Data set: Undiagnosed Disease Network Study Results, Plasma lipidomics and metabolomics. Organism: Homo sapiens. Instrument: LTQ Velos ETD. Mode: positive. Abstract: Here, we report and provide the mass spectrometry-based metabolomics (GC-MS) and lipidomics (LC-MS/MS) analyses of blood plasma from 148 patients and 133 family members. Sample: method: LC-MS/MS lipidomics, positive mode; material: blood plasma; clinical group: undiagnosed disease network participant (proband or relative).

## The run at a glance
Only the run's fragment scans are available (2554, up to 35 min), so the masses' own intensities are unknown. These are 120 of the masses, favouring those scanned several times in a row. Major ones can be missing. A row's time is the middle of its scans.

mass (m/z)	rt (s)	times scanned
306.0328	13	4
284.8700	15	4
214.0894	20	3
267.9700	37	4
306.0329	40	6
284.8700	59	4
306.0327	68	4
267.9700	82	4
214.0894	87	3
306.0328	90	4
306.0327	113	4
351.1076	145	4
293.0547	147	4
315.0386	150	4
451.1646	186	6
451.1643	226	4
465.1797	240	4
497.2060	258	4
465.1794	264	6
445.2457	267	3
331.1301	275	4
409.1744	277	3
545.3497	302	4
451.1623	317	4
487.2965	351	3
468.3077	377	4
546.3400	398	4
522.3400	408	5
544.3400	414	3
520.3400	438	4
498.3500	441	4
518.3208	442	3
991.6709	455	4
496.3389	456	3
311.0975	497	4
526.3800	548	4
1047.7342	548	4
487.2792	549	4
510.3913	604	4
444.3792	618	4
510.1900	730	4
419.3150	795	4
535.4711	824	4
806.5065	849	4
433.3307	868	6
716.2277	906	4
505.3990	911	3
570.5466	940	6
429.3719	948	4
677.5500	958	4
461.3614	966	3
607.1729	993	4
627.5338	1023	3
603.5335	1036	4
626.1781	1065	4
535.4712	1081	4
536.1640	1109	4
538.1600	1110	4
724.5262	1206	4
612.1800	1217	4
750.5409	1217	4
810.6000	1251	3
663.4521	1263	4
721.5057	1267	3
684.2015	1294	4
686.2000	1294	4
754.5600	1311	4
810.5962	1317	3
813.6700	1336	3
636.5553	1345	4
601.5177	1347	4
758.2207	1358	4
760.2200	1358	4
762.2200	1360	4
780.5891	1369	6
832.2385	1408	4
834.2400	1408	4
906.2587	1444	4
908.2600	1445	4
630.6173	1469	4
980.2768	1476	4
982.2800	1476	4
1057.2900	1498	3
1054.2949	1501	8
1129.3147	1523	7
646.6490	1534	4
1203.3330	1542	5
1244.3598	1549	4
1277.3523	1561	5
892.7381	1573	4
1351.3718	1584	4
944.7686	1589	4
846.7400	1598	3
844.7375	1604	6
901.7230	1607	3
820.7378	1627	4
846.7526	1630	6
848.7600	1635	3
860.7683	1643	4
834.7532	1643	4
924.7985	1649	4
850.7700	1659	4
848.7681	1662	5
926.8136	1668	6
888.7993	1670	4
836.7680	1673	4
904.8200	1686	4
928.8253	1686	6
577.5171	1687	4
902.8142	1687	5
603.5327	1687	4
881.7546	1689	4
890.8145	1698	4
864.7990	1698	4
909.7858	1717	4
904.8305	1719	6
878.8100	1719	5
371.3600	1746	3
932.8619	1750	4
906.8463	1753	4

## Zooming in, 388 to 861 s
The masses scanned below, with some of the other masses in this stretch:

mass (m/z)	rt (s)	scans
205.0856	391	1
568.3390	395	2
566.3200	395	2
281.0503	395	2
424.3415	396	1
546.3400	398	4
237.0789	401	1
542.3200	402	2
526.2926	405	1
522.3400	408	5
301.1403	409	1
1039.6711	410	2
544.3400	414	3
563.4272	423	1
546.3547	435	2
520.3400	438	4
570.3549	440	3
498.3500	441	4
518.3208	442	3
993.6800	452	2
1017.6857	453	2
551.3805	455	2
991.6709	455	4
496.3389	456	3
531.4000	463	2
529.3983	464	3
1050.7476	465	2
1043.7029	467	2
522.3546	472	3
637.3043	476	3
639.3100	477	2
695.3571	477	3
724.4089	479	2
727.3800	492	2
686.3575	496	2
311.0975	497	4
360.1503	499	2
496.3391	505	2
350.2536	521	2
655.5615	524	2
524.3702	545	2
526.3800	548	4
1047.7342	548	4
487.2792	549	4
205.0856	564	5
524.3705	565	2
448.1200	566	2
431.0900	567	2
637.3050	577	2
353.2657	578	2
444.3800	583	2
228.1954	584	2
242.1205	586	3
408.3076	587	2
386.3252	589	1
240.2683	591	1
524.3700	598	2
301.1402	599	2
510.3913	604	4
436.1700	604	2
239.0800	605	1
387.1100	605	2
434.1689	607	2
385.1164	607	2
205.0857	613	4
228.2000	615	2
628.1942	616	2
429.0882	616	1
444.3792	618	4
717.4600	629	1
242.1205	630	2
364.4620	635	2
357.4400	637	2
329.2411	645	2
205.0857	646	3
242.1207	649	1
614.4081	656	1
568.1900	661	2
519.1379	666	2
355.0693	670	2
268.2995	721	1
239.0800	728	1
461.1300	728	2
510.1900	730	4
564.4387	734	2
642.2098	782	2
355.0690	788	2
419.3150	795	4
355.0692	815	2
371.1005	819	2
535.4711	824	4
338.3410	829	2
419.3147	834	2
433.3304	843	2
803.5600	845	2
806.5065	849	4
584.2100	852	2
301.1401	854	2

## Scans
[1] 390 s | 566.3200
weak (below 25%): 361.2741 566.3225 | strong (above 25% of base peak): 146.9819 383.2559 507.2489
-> Likely the lipid LPC 20:4 (C28H50NO7P, [M+Na]+). (p = 0.89).
Peak assignments: m/z 566.3225 C28H50NNaO7P+ precursor | m/z 507.2489 C25H41NaO7P+ (loss of C3H9N) | m/z 361.2741 C23H37O3+ | m/z 146.9819 C2H5NaO4P+

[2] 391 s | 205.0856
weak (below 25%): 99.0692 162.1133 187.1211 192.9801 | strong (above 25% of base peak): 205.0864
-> Ion formula C12H13O3+; adduct and structure open. This scan alone may not settle the call.

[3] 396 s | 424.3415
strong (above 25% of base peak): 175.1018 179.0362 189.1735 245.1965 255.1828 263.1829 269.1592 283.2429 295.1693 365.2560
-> Ion formula probably C25H46NO4+. This scan alone may not settle the call.

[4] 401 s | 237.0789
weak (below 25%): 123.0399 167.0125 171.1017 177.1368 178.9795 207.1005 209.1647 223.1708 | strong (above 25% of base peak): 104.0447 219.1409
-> Low-mass fragments fit 171.1017 C9H15O3+.

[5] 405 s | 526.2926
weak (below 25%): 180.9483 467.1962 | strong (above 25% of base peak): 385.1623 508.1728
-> Ion formula probably C30H36N7O2+. This scan alone may not settle the call. Some main peaks are unassigned, so the spectrum may be mixed.

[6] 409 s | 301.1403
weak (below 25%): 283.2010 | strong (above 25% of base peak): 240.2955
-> Ion formula C16H22NaO4+; adduct and structure open. Another ion of the same compound would help confirm this. Some main peaks are unassigned, so the spectrum may be mixed.

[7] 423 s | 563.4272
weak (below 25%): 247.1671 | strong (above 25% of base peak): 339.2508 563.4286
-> Ion formula probably C32H60NaO6+. (p = 0.69).
Peak assignments: m/z 563.4286 C32H60NaO6+ precursor | m/z 339.2508 C18H36NaO4+ | m/z 247.1671 C14H24NaO2+

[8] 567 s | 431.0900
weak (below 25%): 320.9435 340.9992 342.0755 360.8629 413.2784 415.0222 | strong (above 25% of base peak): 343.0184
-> Likely inorganic or metal-containing ion. This scan alone may not settle the call. (p = 0.77)

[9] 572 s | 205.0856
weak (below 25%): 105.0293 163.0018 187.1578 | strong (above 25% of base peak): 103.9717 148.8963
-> Ion formula probably C12H13O3+. This scan alone may not settle the call. Some main peaks are unassigned, so the spectrum may be mixed.

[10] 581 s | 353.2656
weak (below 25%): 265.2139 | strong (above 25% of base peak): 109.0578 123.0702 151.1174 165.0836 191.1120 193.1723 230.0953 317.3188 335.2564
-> Losses from the precursor: H2O to 335.2564.

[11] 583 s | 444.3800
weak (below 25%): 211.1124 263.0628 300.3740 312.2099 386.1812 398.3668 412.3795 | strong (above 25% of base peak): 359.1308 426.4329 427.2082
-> Ion formula probably C24H50N3O4+. This scan alone may not settle the call. Some main peaks are unassigned, so the spectrum may be mixed.

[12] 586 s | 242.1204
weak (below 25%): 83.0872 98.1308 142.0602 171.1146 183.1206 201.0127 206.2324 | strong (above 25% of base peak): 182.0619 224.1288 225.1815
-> Ion formula probably C12H20NO2S+. This scan alone may not settle the call. Some main peaks are unassigned, so the spectrum may be mixed.

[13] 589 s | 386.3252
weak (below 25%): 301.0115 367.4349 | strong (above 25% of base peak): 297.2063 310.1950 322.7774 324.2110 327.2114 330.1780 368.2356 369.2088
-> Ion formula probably C22H44NO4+. Some main peaks are unassigned, so the spectrum may be mixed.

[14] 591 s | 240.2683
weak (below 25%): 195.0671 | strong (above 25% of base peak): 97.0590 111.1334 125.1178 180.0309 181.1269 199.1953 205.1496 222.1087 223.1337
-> Ion formula probably C16H34N+. Some main peaks are unassigned, so the spectrum may be mixed.

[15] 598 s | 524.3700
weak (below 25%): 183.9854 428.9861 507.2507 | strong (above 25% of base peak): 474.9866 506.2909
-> Ion formula probably C26H55NO7P+. Some main peaks are unassigned, so the spectrum may be mixed.

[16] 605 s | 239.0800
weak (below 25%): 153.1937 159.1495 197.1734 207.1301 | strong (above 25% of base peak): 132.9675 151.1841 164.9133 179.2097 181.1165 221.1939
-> No annotation.

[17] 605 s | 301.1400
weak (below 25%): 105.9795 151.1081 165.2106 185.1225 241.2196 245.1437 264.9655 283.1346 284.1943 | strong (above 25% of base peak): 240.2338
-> Ion formula probably C16H22NaO4+. This scan alone may not settle the call.

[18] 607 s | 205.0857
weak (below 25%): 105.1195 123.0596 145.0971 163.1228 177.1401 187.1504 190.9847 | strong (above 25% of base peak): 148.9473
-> Ion formula probably C12H13O3+. This scan alone may not settle the call. Some main peaks are unassigned, so the spectrum may be mixed.

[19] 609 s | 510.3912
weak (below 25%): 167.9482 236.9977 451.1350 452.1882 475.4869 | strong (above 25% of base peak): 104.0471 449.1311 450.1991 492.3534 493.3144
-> Ion formula probably C26H57NO6P+. This scan alone may not settle the call. Some main peaks are unassigned, so the spectrum may be mixed.

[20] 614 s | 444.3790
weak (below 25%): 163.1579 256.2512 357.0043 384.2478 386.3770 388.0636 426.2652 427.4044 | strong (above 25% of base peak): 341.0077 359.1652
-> Likely siloxane background ion. This scan alone may not settle the call. (p = 0.93)

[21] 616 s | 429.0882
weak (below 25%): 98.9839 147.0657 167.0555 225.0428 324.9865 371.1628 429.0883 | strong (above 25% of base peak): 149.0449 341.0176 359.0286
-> Likely siloxane background ion. (p = 0.95)

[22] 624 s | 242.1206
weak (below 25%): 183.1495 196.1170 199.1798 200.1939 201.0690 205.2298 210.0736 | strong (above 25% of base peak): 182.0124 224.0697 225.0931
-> Ion formula probably C12H20NO2S+. This scan alone may not settle the call. Some main peaks are unassigned, so the spectrum may be mixed.

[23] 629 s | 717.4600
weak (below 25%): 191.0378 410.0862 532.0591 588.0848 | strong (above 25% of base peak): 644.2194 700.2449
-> Ion formula probably C42H61N4O6+. This scan alone may not settle the call. Some main peaks are unassigned, so the spectrum may be mixed.

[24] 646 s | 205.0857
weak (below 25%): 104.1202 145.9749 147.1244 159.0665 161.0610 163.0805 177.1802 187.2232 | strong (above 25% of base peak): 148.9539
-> Ion formula probably C12H13O3+. This scan alone may not settle the call. Some main peaks are unassigned, so the spectrum may be mixed.

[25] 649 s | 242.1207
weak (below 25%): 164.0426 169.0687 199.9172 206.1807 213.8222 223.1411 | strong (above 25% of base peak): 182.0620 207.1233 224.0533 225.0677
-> Ion formula probably C12H20NO2S+. This scan alone may not settle the call. Some main peaks are unassigned, so the spectrum may be mixed.

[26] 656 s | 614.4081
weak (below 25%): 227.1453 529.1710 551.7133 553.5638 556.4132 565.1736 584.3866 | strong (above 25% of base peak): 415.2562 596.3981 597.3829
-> Losses from the precursor: NH3 to 597.3829, H2O to 596.3981.

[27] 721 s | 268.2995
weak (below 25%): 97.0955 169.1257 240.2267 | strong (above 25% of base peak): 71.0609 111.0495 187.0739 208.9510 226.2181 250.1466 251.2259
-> Ion formula probably C18H38N+. Some main peaks are unassigned, so the spectrum may be mixed.

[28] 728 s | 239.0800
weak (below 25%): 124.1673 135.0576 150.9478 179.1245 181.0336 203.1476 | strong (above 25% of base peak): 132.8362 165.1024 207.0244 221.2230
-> No confident match or formula.

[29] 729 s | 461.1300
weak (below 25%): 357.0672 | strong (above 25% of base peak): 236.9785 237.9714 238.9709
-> Formula candidates: C18H26N2O10P+ 0.14.

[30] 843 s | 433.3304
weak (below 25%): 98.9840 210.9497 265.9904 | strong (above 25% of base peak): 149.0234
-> Ion C27H45O4+, likely [M+H]+ of C27H44O4; structure open. (p = 0.77). Class: Benzene and substituted derivatives.
Chance of each structure for C27H44O4 [M+H]+: 2-O-decyl 1-O-nonyl benzene-1,2-dicarboxylate, CCCCCCCCCCOC(=O)c1ccccc1C(=O)OCCCCCCCCC (0.10) | not listed (0.90)
Peak assignments: m/z 149.0234 C8H5O3+

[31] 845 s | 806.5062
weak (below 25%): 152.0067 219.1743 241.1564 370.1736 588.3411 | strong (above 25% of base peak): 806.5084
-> Tentatively CC(C)Cc1cc(Cn2c(=O)n(Cc3cc(CC(C)C)c(O)c(C(C)(C)C)c3)c(=O)n(Cc3cc(CC(C)C)c(O)c(C(C)(C)C)c3)c2=O)cc(C(C)(C)C)c1O or a related isomer (C48H69N3O6, [M+Na]+). (p = 0.51). Class: Benzene and substituted derivatives.
Peak assignments: m/z 806.5084 C48H69N3NaO6+ precursor | m/z 370.1736 C18H25N3NaO4+ | m/z 241.1564 C15H22NaO+ | m/z 219.1743 C15H23O+ | m/z 152.0067 C3H3N3NaO3+

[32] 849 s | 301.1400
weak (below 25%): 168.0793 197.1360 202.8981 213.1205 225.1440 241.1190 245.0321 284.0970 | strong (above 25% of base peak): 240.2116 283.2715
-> Ion formula probably C16H22NaO4+. This scan alone may not settle the call.

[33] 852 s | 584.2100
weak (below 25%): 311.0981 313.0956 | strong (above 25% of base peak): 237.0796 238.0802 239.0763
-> Formula candidates: C28H35NNaO11+ 0.41.

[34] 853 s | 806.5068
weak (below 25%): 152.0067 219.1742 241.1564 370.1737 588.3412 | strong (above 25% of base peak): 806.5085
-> Tentatively CC(C)Cc1cc(Cn2c(=O)n(Cc3cc(CC(C)C)c(O)c(C(C)(C)C)c3)c(=O)n(Cc3cc(CC(C)C)c(O)c(C(C)(C)C)c3)c2=O)cc(C(C)(C)C)c1O or a related isomer (C48H69N3O6, [M+Na]+). (p = 0.51). Class: Benzene and substituted derivatives.
Peak assignments: m/z 806.5085 C48H69N3NaO6+ precursor | m/z 370.1737 C18H25N3NaO4+ | m/z 241.1564 C15H22NaO+ | m/z 219.1742 C15H23O+ | m/z 152.0067 C3H3N3NaO3+

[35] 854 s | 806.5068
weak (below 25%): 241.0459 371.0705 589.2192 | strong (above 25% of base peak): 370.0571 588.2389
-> Ion formula probably C48H69N3NaO6+. This scan alone may not settle the call. Some main peaks are unassigned, so the spectrum may be mixed.

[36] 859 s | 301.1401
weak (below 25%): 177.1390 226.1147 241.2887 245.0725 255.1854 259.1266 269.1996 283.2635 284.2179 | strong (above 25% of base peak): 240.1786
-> Ion formula probably C16H22NaO4+. This scan alone may not settle the call.

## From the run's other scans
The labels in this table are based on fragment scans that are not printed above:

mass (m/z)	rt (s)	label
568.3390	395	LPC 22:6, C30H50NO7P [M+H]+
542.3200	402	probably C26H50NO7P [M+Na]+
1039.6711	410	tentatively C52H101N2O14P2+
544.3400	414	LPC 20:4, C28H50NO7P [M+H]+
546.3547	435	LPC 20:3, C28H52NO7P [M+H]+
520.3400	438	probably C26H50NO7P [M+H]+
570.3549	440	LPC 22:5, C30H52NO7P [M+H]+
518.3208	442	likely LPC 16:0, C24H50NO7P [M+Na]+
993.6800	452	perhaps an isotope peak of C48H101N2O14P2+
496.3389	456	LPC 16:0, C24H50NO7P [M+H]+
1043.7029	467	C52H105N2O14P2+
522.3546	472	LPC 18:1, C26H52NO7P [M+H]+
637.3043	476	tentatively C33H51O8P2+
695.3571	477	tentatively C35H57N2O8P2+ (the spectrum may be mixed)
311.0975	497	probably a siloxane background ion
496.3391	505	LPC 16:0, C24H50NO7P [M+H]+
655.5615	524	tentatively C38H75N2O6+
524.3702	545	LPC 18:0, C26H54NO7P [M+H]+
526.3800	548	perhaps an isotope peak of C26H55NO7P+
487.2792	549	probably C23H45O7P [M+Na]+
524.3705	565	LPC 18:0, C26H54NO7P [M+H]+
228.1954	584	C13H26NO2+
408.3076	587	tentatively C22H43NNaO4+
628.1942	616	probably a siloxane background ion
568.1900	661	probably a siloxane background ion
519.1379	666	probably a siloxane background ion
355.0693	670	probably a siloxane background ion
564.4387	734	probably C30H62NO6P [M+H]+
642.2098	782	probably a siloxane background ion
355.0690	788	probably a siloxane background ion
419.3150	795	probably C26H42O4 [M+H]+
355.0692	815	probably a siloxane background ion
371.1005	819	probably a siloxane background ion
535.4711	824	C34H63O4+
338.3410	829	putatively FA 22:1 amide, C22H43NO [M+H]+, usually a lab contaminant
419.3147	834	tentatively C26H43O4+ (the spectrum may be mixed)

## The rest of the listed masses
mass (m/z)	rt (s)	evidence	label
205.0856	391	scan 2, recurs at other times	probably C12H13O3+ (perhaps background, or a peak's tail)
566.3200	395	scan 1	likely LPC 20:4, C28H50NO7P [M+Na]+
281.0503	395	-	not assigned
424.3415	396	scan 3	tentatively C25H46NO4+
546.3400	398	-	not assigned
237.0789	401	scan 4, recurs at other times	not assigned (perhaps background, or a peak's tail)
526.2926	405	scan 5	tentatively C30H36N7O2+ (the spectrum may be mixed)
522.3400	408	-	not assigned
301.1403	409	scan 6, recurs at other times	probably C16H22NaO4+ (the spectrum may be mixed) (perhaps background, or a peak's tail)
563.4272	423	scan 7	tentatively C32H60NaO6+
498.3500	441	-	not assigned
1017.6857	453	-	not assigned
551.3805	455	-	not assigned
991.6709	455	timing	probably [2M+H]+ of the molecule that gives 496.3389 (LPC 16:0)
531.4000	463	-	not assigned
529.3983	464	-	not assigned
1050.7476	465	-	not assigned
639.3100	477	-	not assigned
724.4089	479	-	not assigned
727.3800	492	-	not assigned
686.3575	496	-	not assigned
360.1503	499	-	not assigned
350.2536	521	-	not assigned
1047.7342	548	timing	probably [2M+H]+ of the molecule that gives 524.3702 (LPC 18:0)
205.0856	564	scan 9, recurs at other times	tentatively C12H13O3+ (the spectrum may be mixed) (perhaps background, or a peak's tail)
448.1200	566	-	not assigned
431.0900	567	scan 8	probably an inorganic or metal-containing ion
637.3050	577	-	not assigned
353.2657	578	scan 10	not assigned
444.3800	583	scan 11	tentatively C24H50N3O4+ (the spectrum may be mixed)
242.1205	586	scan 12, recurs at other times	tentatively C12H20NO2S+ (the spectrum may be mixed) (perhaps background, or a peak's tail)
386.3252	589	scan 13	tentatively C22H44NO4+ (the spectrum may be mixed)
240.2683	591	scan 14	tentatively C16H34N+ (the spectrum may be mixed)
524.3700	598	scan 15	tentatively C26H55NO7P+ (the spectrum may be mixed)
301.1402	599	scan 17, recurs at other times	tentatively C16H22NaO4+ (perhaps background, or a peak's tail)
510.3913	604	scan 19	tentatively C26H57NO6P+ (the spectrum may be mixed)
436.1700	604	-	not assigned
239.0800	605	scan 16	not assigned
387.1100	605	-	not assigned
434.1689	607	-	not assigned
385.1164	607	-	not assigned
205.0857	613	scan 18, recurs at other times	tentatively C12H13O3+ (the spectrum may be mixed) (perhaps background, or a peak's tail)
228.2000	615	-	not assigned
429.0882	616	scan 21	probably a siloxane background ion
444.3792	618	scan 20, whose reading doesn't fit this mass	not assigned
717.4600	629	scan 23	tentatively C42H61N4O6+ (the spectrum may be mixed)
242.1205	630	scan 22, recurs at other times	tentatively C12H20NO2S+ (the spectrum may be mixed) (perhaps background, or a peak's tail)
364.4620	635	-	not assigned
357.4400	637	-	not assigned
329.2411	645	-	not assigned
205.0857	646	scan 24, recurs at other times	tentatively C12H13O3+ (the spectrum may be mixed) (perhaps background, or a peak's tail)
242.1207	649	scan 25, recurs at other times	tentatively C12H20NO2S+ (the spectrum may be mixed) (perhaps background, or a peak's tail)
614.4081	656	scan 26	not assigned
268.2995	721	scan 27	tentatively C18H38N+ (the spectrum may be mixed)
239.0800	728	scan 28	not assigned
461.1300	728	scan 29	not assigned
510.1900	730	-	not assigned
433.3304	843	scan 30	probably C27H44O4 [M+H]+
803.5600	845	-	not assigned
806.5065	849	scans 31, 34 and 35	tentatively CC(C)Cc1cc(Cn2c(=O)n(Cc3cc(CC(C)C)c(O)c(C(C)(C)C)c3)c(=O)n(Cc3cc(CC(C)C)c(O)c(C(C)(C)C)c3)c2=O)cc(C(C)(C)C)c1O or an isomer, C48H69N3O6 [M+Na]+, usually a lab contaminant
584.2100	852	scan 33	not assigned
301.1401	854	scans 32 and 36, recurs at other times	tentatively C16H22NaO4+ (perhaps background, or a peak's tail)

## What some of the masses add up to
- At 456 s, 2 masses probably come from one molecule, LPC 16:0 (C24H50NO7P): 496.3389 [M+H]+ and 991.6709 [2M+H]+.
- At 545 s, 2 masses probably come from one molecule, LPC 18:0 (C26H54NO7P): 524.3702 [M+H]+ and 1047.7342 [2M+H]+.